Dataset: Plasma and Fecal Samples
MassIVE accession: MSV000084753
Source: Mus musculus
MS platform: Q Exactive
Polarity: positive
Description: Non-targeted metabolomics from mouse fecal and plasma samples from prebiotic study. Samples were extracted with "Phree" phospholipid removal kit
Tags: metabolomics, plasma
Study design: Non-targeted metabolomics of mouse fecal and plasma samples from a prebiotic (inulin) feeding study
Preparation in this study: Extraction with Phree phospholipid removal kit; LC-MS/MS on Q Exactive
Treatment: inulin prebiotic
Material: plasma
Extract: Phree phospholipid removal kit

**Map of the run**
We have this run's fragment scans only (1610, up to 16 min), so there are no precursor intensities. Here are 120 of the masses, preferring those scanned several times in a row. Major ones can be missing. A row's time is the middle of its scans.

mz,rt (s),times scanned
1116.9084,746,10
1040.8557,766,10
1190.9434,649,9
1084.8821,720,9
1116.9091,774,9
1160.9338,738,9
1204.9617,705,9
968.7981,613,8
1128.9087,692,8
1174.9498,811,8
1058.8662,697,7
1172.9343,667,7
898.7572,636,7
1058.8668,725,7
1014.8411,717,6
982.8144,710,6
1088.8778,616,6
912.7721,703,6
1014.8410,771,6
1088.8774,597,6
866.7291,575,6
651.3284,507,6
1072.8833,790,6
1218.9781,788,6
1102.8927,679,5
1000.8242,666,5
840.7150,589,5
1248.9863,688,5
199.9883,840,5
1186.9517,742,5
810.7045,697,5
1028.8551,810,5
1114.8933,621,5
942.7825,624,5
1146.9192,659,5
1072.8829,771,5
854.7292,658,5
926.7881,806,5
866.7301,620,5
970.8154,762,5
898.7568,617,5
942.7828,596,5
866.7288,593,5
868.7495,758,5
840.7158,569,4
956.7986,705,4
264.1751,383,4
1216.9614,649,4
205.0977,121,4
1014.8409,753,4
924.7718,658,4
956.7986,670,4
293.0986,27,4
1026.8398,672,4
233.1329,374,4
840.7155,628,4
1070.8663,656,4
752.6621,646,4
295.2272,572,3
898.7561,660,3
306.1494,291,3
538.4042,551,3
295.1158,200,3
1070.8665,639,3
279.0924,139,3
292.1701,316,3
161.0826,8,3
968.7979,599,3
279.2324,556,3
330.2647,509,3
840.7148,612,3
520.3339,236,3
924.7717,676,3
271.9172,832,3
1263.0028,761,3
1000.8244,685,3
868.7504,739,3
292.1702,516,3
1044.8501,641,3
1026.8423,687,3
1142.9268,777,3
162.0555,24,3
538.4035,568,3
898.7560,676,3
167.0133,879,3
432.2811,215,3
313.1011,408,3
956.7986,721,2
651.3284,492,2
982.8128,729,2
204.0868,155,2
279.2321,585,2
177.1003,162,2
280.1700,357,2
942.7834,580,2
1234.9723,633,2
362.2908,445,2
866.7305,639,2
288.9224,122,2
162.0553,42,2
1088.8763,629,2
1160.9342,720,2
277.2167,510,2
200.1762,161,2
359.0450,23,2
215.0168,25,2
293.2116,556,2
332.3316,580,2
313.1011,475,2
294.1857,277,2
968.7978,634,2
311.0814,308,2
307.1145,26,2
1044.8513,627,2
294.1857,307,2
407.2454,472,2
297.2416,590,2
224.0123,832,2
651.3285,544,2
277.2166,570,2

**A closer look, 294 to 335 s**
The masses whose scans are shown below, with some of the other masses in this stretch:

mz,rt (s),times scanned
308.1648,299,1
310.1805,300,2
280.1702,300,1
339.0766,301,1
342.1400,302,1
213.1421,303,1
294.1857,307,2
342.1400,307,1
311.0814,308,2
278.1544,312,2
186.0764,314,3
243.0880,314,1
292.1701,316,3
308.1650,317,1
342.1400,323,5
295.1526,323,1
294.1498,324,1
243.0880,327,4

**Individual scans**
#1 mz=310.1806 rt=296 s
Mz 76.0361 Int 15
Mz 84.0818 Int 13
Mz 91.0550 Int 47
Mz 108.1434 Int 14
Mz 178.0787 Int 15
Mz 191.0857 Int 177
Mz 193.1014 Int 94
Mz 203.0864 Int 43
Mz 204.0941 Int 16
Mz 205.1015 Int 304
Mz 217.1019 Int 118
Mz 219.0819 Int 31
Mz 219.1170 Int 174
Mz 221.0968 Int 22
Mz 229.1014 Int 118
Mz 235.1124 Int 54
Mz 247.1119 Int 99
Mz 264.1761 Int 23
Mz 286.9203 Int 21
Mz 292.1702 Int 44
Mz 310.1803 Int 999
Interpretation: Composition C20H24NO2+; not identified further. Estimated probability 1.00.
Fragment ions: 310.1803 = C20H24NO2+ precursor | 292.1702 = C20H22NO+ loss of H2O | 264.1761 = C19H22N+ loss of CH2O2 | 247.1119 = C18H15O+ | 235.1124 = C17H15O+ loss of C3H9NO | 229.1014 = C18H13+ | 221.0968 = C16H13O+ loss of C4H11NO | 219.1170 = C17H15+ loss of C3H9NO2 | 217.1019 = C17H13+ | 205.1015 = C16H13+ | 193.1014 = C15H13+ | 191.0857 = C15H11+ | 91.0550 = C7H7+ | 84.0818 = C5H10N+

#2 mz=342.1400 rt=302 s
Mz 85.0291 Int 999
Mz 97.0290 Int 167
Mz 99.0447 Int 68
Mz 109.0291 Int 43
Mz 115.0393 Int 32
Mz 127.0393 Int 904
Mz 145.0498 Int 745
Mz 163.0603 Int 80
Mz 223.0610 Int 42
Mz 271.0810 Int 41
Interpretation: Ion C12H24NO10+, likely [M+NH4]+ of C12H20O10; structure open. Estimated probability 1.00.
Candidates for C12H20O10 [M+NH4]+, with the chance of each: bis-fructose 2',1:2,1'-dianhydride, OCC1OC2(COC3(CO2)OC(CO)C(O)C3O)C(O)C1O, p=0.11 | OCC1OC(O)C(O)C(O)C1OC1OC2COC(C2O)C1O, p=0.10 | OCC1OC2OCC3(OCC(O)C(O)C3O)OC2C(O)C1O, p=0.10 | OCC1OC2OC3C(OC(CO)C(O)C3O)OC2C(O)C1O, p=0.10 | OCC1OC2OCC3(OC(CO)C(O)C3O)OC2C(O)C1O, p=0.09 | other, p=0.50
Fragment ions: 271.0810 = C12H15O7+ | 223.0610 = C11H11O5+ | 163.0603 = C6H11O5+ | 145.0498 = C6H9O4+ | 127.0393 = C6H7O3+ | 109.0291 = C6H5O2+ | 99.0447 = C5H7O2+ | 97.0290 = C5H5O2+ | 85.0291 = C4H5O2+

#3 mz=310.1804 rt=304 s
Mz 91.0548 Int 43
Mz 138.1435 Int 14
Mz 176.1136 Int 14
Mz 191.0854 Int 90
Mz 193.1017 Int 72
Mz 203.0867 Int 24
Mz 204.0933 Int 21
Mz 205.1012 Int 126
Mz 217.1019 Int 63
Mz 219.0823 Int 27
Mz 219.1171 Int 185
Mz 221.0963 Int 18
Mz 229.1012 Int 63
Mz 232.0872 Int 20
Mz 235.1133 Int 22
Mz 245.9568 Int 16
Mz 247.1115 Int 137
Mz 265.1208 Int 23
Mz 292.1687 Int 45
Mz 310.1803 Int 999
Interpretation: Composition C20H24NO2+; not identified further. Estimated probability 1.00.
Fragment ions: 310.1803 = C20H24NO2+ precursor | 247.1115 = C18H15O+ | 235.1133 = C17H15O+ loss of C3H9NO | 229.1012 = C18H13+ | 221.0963 = C16H13O+ loss of C4H11NO | 219.1171 = C17H15+ loss of C3H9NO2 | 217.1019 = C17H13+ | 205.1012 = C16H13+ | 204.0933 = C16H12+• | 193.1017 = C15H13+ | 191.0854 = C15H11+ | 91.0548 = C7H7+

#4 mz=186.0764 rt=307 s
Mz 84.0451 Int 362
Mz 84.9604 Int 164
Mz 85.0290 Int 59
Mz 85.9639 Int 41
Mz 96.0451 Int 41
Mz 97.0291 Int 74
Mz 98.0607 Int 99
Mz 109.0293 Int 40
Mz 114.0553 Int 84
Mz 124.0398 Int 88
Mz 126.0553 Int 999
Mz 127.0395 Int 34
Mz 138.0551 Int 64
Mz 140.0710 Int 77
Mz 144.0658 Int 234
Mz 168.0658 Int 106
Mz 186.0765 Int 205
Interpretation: Composition C8H12NO4+; not identified further. Estimated probability 1.00.
Fragment ions: 186.0765 = C8H12NO4+ precursor | 168.0658 = C8H10NO3+ loss of H2O | 144.0658 = C6H10NO3+ loss of C2H2O | 140.0710 = C7H10NO2+ loss of CH2O2 | 138.0551 = C7H8NO2+ loss of CH4O2 | 126.0553 = C6H8NO2+ loss of C2H4O2 | 124.0398 = C6H6NO2+ loss of C2H6O2 | 114.0553 = C5H8NO2+ loss of C3H4O2 | 109.0293 = C6H5O2+ loss of C2H7NO2 | 98.0607 = C5H8NO+ loss of C3H4O3 | 97.0291 = C5H5O2+ loss of C3H7NO2 | 96.0451 = C5H6NO+ loss of C3H6O3 | 85.0290 = C4H5O2+ | 84.0451 = C4H6NO+

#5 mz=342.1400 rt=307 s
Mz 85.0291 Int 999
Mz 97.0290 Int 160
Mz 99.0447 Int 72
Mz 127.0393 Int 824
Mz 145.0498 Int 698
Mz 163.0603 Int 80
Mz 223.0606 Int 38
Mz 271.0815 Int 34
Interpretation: Ion C12H24NO10+, likely [M+NH4]+ of C12H20O10; structure open. Estimated probability 1.00.
Candidates for C12H20O10 [M+NH4]+, with the chance of each: bis-fructose 2',1:2,1'-dianhydride, OCC1OC2(COC3(CO2)OC(CO)C(O)C3O)C(O)C1O, p=0.11 | OCC1OC(O)C(O)C(O)C1OC1OC2COC(C2O)C1O, p=0.10 | OCC1OC2OCC3(OCC(O)C(O)C3O)OC2C(O)C1O, p=0.10 | OCC1OC2OC3C(OC(CO)C(O)C3O)OC2C(O)C1O, p=0.10 | OCC1OC2OCC3(OC(CO)C(O)C3O)OC2C(O)C1O, p=0.09 | other, p=0.50
Fragment ions: 163.0603 = C6H11O5+ | 145.0498 = C6H9O4+ | 127.0393 = C6H7O3+ | 99.0447 = C5H7O2+ | 97.0290 = C5H5O2+ | 85.0291 = C4H5O2+

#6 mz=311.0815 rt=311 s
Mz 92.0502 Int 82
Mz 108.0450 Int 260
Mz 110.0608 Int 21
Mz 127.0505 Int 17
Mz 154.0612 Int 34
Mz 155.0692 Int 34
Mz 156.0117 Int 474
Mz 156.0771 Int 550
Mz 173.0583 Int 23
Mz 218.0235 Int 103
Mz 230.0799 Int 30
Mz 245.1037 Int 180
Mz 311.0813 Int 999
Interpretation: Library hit: Sulfadimethoxine; C12H14N4O4S; [M+H]+; COc1cc(NS(=O)(=O)c2ccc(N)cc2)nc(OC)n1.
Fragment ions: 311.0813 = C12H15N4O4S+ precursor | 245.1037 = C12H13N4O2+ loss of H2O2S | 218.0235 = C6H8N3O4S+ loss of C6H7N | 156.0771 = C6H10N3O2+ | 156.0117 = C6H6NO2S+ | 154.0612 = C6H8N3O2+ | 127.0505 = C5H7N2O2+ | 110.0608 = C6H8NO+ | 108.0450 = C6H6NO+ | 92.0502 = C6H6N+

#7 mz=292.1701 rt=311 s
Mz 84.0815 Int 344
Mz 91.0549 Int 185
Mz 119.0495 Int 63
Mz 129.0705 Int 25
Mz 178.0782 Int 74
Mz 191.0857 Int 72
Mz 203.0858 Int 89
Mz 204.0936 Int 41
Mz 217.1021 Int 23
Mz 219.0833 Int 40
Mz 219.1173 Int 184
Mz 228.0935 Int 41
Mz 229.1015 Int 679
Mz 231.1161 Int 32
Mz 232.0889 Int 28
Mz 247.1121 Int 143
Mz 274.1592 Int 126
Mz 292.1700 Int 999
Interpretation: Ion C20H22NO+, likely [M+H]+ of C20H21NO; structure open. Estimated probability 0.93. Likely class: Dibenzocycloheptenes.
Candidates for C20H21NO [M+H]+, with the chance of each: CN(C)CCC=C1c2ccccc2C2OC2c2ccccc21, p=0.24 | CN(C)CCC=C1c2ccccc2CC(=O)c2ccccc21 (in silico), p=0.14 | other, p=0.62
Fragment ions: 292.1700 = C20H22NO+ precursor | 274.1592 = C20H20N+ loss of H2O | 247.1121 = C18H15O+ loss of C2H7N | 229.1015 = C18H13+ | 219.1173 = C17H15+ loss of C3H7NO | 203.0858 = C16H11+ loss of C4H11NO | 191.0857 = C15H11+ | 178.0782 = C14H10+• | 119.0495 = C8H7O+ | 91.0549 = C7H7+ | 84.0815 = C5H10N+

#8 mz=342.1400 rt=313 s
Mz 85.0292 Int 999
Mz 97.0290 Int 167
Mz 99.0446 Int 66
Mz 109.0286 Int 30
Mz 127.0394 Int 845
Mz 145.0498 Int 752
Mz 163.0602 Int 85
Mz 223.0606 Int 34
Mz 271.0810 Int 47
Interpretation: Ion C12H24NO10+, likely [M+NH4]+ of C12H20O10; structure open. Estimated probability 1.00.
Candidates for C12H20O10 [M+NH4]+, with the chance of each: bis-fructose 2',1:2,1'-dianhydride, OCC1OC2(COC3(CO2)OC(CO)C(O)C3O)C(O)C1O, p=0.11 | OCC1OC(O)C(O)C(O)C1OC1OC2COC(C2O)C1O, p=0.10 | OCC1OC2OCC3(OCC(O)C(O)C3O)OC2C(O)C1O, p=0.10 | OCC1OC2OC3C(OC(CO)C(O)C3O)OC2C(O)C1O, p=0.10 | OCC1OC2OCC3(OC(CO)C(O)C3O)OC2C(O)C1O, p=0.09 | other, p=0.50
Fragment ions: 271.0810 = C12H15O7+ | 163.0602 = C6H11O5+ | 145.0498 = C6H9O4+ | 127.0394 = C6H7O3+ | 99.0446 = C5H7O2+ | 97.0290 = C5H5O2+ | 85.0292 = C4H5O2+

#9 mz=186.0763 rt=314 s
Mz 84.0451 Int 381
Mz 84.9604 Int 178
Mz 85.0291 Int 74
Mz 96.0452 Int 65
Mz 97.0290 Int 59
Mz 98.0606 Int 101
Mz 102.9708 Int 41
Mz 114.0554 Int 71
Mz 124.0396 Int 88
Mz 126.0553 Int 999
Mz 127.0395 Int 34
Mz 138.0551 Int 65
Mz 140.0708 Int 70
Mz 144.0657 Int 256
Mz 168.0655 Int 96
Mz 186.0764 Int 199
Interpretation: Composition C8H12NO4+; not identified further. Estimated probability 1.00.
Candidates, with the chance of each: CC(=O)NC1C2OCC(O2)C(O)C1O as [M+H-H2O]+, p=0.06 | N-acetylglucosamine, CC(=O)NC1C(O)OC(CO)C(O)C1O as [M+H-2H2O]+, p=0.05 | CC(=O)NC1=CC(O)C(CO)OC1O as [M+H-H2O]+, p=0.03 | other, p=0.86
Fragment ions: 186.0764 = C8H12NO4+ precursor | 168.0655 = C8H10NO3+ loss of H2O | 144.0657 = C6H10NO3+ loss of C2H2O | 140.0708 = C7H10NO2+ loss of CH2O2 | 138.0551 = C7H8NO2+ loss of CH4O2 | 126.0553 = C6H8NO2+ loss of C2H4O2 | 124.0396 = C6H6NO2+ loss of C2H6O2 | 114.0554 = C5H8NO2+ loss of C3H4O2 | 98.0606 = C5H8NO+ loss of C3H4O3 | 97.0290 = C5H5O2+ loss of C3H7NO2 | 96.0452 = C5H6NO+ loss of C3H6O3 | 85.0291 = C4H5O2+ | 84.0451 = C4H6NO+

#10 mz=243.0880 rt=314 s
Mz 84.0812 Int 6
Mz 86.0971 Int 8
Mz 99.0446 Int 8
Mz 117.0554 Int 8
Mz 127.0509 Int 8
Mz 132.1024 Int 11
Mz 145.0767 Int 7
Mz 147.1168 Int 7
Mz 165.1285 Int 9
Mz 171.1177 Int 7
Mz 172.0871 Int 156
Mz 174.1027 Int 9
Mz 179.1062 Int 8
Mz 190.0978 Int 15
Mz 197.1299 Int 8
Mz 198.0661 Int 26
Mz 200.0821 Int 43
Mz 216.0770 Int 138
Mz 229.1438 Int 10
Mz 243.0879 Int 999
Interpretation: C12H10N4O2, seen as [M+H]+. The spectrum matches lumichrome, Cc1cc2nc3nc(O)nc(O)c3nc2cc1C (MSI level 2).
Fragment ions: 243.0879 = C12H11N4O2+ precursor | 216.0770 = C11H10N3O2+ loss of HCN | 200.0821 = C11H10N3O+ loss of HNCO | 198.0661 = C11H8N3O+ loss of CH3NO | 172.0871 = C10H10N3+ loss of C2HNO2

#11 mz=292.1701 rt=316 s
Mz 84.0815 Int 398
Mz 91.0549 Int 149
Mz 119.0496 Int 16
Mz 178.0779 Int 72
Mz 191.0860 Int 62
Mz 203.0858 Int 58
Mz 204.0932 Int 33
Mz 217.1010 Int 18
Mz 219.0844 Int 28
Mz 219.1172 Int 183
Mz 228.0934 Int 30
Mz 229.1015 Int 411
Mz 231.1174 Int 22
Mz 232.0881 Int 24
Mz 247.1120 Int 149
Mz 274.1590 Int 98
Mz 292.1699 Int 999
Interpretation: Ion C20H22NO+, likely [M+H]+ of C20H21NO; structure open. Estimated probability 0.93. Likely class: Dibenzocycloheptenes.
Candidates for C20H21NO [M+H]+, with the chance of each: CN(C)CCC=C1c2ccccc2C2OC2c2ccccc21, p=0.24 | CN(C)CCC=C1c2ccccc2CC(=O)c2ccccc21 (in silico), p=0.14 | other, p=0.62
Fragment ions: 292.1699 = C20H22NO+ precursor | 274.1590 = C20H20N+ loss of H2O | 247.1120 = C18H15O+ loss of C2H7N | 231.1174 = C18H15+ loss of C2H7NO | 229.1015 = C18H13+ | 219.1172 = C17H15+ loss of C3H7NO | 217.1010 = C17H13+ loss of C3H9NO | 203.0858 = C16H11+ loss of C4H11NO | 191.0860 = C15H11+ | 178.0779 = C14H10+• | 91.0549 = C7H7+ | 84.0815 = C5H10N+

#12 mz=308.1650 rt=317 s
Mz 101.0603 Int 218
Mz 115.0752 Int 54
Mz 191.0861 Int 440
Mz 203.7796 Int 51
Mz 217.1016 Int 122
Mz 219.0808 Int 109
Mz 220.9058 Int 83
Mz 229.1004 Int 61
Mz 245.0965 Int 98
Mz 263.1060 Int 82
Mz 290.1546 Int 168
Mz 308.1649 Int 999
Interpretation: Composition C20H22NO2+; not identified further. Estimated probability 1.00.
Fragment ions: 308.1649 = C20H22NO2+ precursor | 290.1546 = C20H20NO+ loss of H2O | 245.0965 = C18H13O+ | 219.0808 = C16H11O+ loss of C4H11NO | 217.1016 = C17H13+ loss of C3H9NO2 | 191.0861 = C15H11+ | 115.0752 = C6H11O2+ | 101.0603 = C5H9O2+

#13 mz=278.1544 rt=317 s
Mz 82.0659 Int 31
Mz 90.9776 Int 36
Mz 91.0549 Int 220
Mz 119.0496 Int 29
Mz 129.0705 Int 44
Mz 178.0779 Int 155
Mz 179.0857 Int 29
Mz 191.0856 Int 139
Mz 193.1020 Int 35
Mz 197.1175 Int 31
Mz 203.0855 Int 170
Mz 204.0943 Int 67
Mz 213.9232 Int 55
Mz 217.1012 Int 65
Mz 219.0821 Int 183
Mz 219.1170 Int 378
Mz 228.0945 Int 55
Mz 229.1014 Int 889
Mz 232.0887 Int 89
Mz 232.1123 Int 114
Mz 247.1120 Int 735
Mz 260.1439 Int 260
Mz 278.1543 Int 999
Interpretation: Ion C19H20NO+, likely [M+H]+ of C19H19NO; structure open. Estimated probability 0.96.
Candidates for C19H19NO [M+H]+, with the chance of each: CNCCC=C1c2ccccc2C2OC2c2ccccc21 (in silico), p=0.10 | CNCCC=C1c2ccccc2CC(=O)c2ccccc21 (in silico), p=0.04 | other, p=0.86
Fragment ions: 278.1543 = C19H20NO+ precursor | 260.1439 = C19H18N+ loss of H2O | 247.1120 = C18H15O+ loss of CH5N | 232.1123 = C17H14N+ loss of C2H6O | 232.0887 = C17H12O+• | 229.1014 = C18H13+ | 219.1170 = C17H15+ loss of C2H5NO | 217.1012 = C17H13+ loss of C2H7NO | 203.0855 = C16H11+ loss of C3H9NO | 191.0856 = C15H11+ loss of C4H9NO | 178.0779 = C14H10+• | 129.0705 = C10H9+ | 91.0549 = C7H7+

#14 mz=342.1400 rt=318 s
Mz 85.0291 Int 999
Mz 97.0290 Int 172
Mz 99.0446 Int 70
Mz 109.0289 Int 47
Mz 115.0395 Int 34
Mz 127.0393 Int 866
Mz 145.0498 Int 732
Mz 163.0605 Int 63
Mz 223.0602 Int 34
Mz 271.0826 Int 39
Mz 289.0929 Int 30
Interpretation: Ion C12H24NO10+, likely [M+NH4]+ of C12H20O10; structure open. Estimated probability 1.00.
Candidates for C12H20O10 [M+NH4]+, with the chance of each: bis-fructose 2',1:2,1'-dianhydride, OCC1OC2(COC3(CO2)OC(CO)C(O)C3O)C(O)C1O, p=0.11 | OCC1OC(O)C(O)C(O)C1OC1OC2COC(C2O)C1O, p=0.10 | OCC1OC2OCC3(OCC(O)C(O)C3O)OC2C(O)C1O, p=0.10 | OCC1OC2OC3C(OC(CO)C(O)C3O)OC2C(O)C1O, p=0.10 | OCC1OC2OCC3(OC(CO)C(O)C3O)OC2C(O)C1O, p=0.09 | other, p=0.50
Fragment ions: 163.0605 = C6H11O5+ | 145.0498 = C6H9O4+ | 127.0393 = C6H7O3+ | 109.0289 = C6H5O2+ | 99.0446 = C5H7O2+ | 97.0290 = C5H5O2+ | 85.0291 = C4H5O2+

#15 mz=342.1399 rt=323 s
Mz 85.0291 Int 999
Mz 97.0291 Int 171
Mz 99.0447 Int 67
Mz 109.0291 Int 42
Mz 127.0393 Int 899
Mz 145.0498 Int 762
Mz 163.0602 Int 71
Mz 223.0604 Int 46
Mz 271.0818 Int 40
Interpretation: Ion C12H24NO10+, likely [M+NH4]+ of C12H20O10; structure open. Estimated probability 1.00.
Candidates for C12H20O10 [M+NH4]+, with the chance of each: bis-fructose 2',1:2,1'-dianhydride, OCC1OC2(COC3(CO2)OC(CO)C(O)C3O)C(O)C1O, p=0.11 | OCC1OC(O)C(O)C(O)C1OC1OC2COC(C2O)C1O, p=0.10 | OCC1OC2OCC3(OCC(O)C(O)C3O)OC2C(O)C1O, p=0.10 | OCC1OC2OC3C(OC(CO)C(O)C3O)OC2C(O)C1O, p=0.10 | OCC1OC2OCC3(OC(CO)C(O)C3O)OC2C(O)C1O, p=0.09 | other, p=0.50
Fragment ions: 223.0604 = C11H11O5+ | 163.0602 = C6H11O5+ | 145.0498 = C6H9O4+ | 127.0393 = C6H7O3+ | 109.0291 = C6H5O2+ | 99.0447 = C5H7O2+ | 97.0291 = C5H5O2+ | 85.0291 = C4H5O2+

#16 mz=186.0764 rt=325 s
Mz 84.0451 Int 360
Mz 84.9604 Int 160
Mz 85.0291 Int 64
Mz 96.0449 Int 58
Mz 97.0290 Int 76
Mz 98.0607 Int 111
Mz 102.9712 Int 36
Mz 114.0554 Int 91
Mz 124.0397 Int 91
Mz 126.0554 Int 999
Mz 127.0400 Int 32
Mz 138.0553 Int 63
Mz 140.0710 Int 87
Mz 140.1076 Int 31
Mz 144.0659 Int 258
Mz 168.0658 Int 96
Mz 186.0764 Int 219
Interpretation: Composition C8H12NO4+; not identified further. Estimated probability 1.00.
Fragment ions: 186.0764 = C8H12NO4+ precursor | 168.0658 = C8H10NO3+ loss of H2O | 144.0659 = C6H10NO3+ loss of C2H2O | 140.0710 = C7H10NO2+ loss of CH2O2 | 138.0553 = C7H8NO2+ loss of CH4O2 | 126.0554 = C6H8NO2+ loss of C2H4O2 | 124.0397 = C6H6NO2+ loss of C2H6O2 | 114.0554 = C5H8NO2+ loss of C3H4O2 | 98.0607 = C5H8NO+ loss of C3H4O3 | 97.0290 = C5H5O2+ loss of C3H7NO2 | 96.0449 = C5H6NO+ loss of C3H6O3 | 85.0291 = C4H5O2+ | 84.0451 = C4H6NO+

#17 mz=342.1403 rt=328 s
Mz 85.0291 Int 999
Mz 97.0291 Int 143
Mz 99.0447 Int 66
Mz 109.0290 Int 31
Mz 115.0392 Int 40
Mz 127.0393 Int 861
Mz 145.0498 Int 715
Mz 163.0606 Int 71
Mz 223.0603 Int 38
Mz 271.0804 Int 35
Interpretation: Ion C12H24NO10+, likely [M+NH4]+ of C12H20O10; structure open. Estimated probability 1.00.
Candidates for C12H20O10 [M+NH4]+, with the chance of each: bis-fructose 2',1:2,1'-dianhydride, OCC1OC2(COC3(CO2)OC(CO)C(O)C3O)C(O)C1O, p=0.11 | OCC1OC(O)C(O)C(O)C1OC1OC2COC(C2O)C1O, p=0.10 | OCC1OC2OCC3(OCC(O)C(O)C3O)OC2C(O)C1O, p=0.10 | OCC1OC2OC3C(OC(CO)C(O)C3O)OC2C(O)C1O, p=0.10 | OCC1OC2OCC3(OC(CO)C(O)C3O)OC2C(O)C1O, p=0.09 | other, p=0.50
Fragment ions: 163.0606 = C6H11O5+ | 145.0498 = C6H9O4+ | 127.0393 = C6H7O3+ | 115.0392 = C5H7O3+ | 99.0447 = C5H7O2+ | 97.0291 = C5H5O2+ | 85.0291 = C4H5O2+

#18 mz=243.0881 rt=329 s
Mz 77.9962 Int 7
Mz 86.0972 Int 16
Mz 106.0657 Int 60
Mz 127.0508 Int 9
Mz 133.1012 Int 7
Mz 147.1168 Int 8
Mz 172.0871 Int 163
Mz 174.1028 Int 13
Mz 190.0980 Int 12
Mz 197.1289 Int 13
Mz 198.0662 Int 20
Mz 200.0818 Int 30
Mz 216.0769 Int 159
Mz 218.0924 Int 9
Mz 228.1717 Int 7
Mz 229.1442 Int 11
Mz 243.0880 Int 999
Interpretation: [M+H]+ of C12H10N4O2. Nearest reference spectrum lumichrome, Cc1cc2nc3nc(O)nc(O)c3nc2cc1C; the fit is partial, so an isomer is as likely. Class: Pteridines and derivatives.
Fragment ions: 243.0880 = C12H11N4O2+ precursor | 216.0769 = C11H10N3O2+ loss of HCN | 200.0818 = C11H10N3O+ loss of HNCO | 198.0662 = C11H8N3O+ loss of CH3NO | 172.0871 = C10H10N3+ loss of C2HNO2

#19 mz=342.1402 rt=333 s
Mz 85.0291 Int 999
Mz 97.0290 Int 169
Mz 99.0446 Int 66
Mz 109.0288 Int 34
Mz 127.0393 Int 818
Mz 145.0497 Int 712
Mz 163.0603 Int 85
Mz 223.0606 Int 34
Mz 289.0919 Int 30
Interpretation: Ion C12H24NO10+, likely [M+NH4]+ of C12H20O10; structure open. Estimated probability 1.00.
Candidates for C12H20O10 [M+NH4]+, with the chance of each: bis-fructose 2',1:2,1'-dianhydride, OCC1OC2(COC3(CO2)OC(CO)C(O)C3O)C(O)C1O, p=0.11 | OCC1OC(O)C(O)C(O)C1OC1OC2COC(C2O)C1O, p=0.10 | OCC1OC2OCC3(OCC(O)C(O)C3O)OC2C(O)C1O, p=0.10 | OCC1OC2OC3C(OC(CO)C(O)C3O)OC2C(O)C1O, p=0.10 | OCC1OC2OCC3(OC(CO)C(O)C3O)OC2C(O)C1O, p=0.09 | other, p=0.50
Fragment ions: 163.0603 = C6H11O5+ | 145.0497 = C6H9O4+ | 127.0393 = C6H7O3+ | 99.0446 = C5H7O2+ | 97.0290 = C5H5O2+ | 85.0291 = C4H5O2+

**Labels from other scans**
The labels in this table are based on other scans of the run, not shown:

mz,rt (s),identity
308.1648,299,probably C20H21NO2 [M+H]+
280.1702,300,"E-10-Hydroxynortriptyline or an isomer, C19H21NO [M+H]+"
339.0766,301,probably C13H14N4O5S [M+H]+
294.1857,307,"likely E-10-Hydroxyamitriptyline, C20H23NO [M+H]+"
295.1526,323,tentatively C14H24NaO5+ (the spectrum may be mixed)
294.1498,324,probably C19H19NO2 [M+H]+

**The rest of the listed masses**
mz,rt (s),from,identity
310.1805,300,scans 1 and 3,C20H24NO2+
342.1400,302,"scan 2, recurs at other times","probably C12H20O10 [M+NH4]+ (perhaps background, or a peak's tail)"
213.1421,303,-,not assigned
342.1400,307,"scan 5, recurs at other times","probably C12H20O10 [M+NH4]+ (perhaps background, or a peak's tail)"
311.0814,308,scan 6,"putatively Sulfadimethoxine, C12H14N4O4S [M+H]+, often an added standard"
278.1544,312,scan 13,probably C19H19NO [M+H]+
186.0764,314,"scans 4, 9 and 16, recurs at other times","C8H12NO4+ (perhaps background, or a peak's tail)"
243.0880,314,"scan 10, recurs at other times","putatively lumichrome, C12H10N4O2 [M+H]+ (perhaps background, or a peak's tail)"
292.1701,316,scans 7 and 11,probably C20H21NO [M+H]+
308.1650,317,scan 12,C20H22NO2+
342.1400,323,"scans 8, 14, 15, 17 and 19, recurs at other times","probably C12H20O10 [M+NH4]+ (perhaps background, or a peak's tail)"
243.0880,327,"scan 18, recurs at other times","tentatively lumichrome or an isomer, C12H10N4O2 [M+H]+ (perhaps background, or a peak's tail)"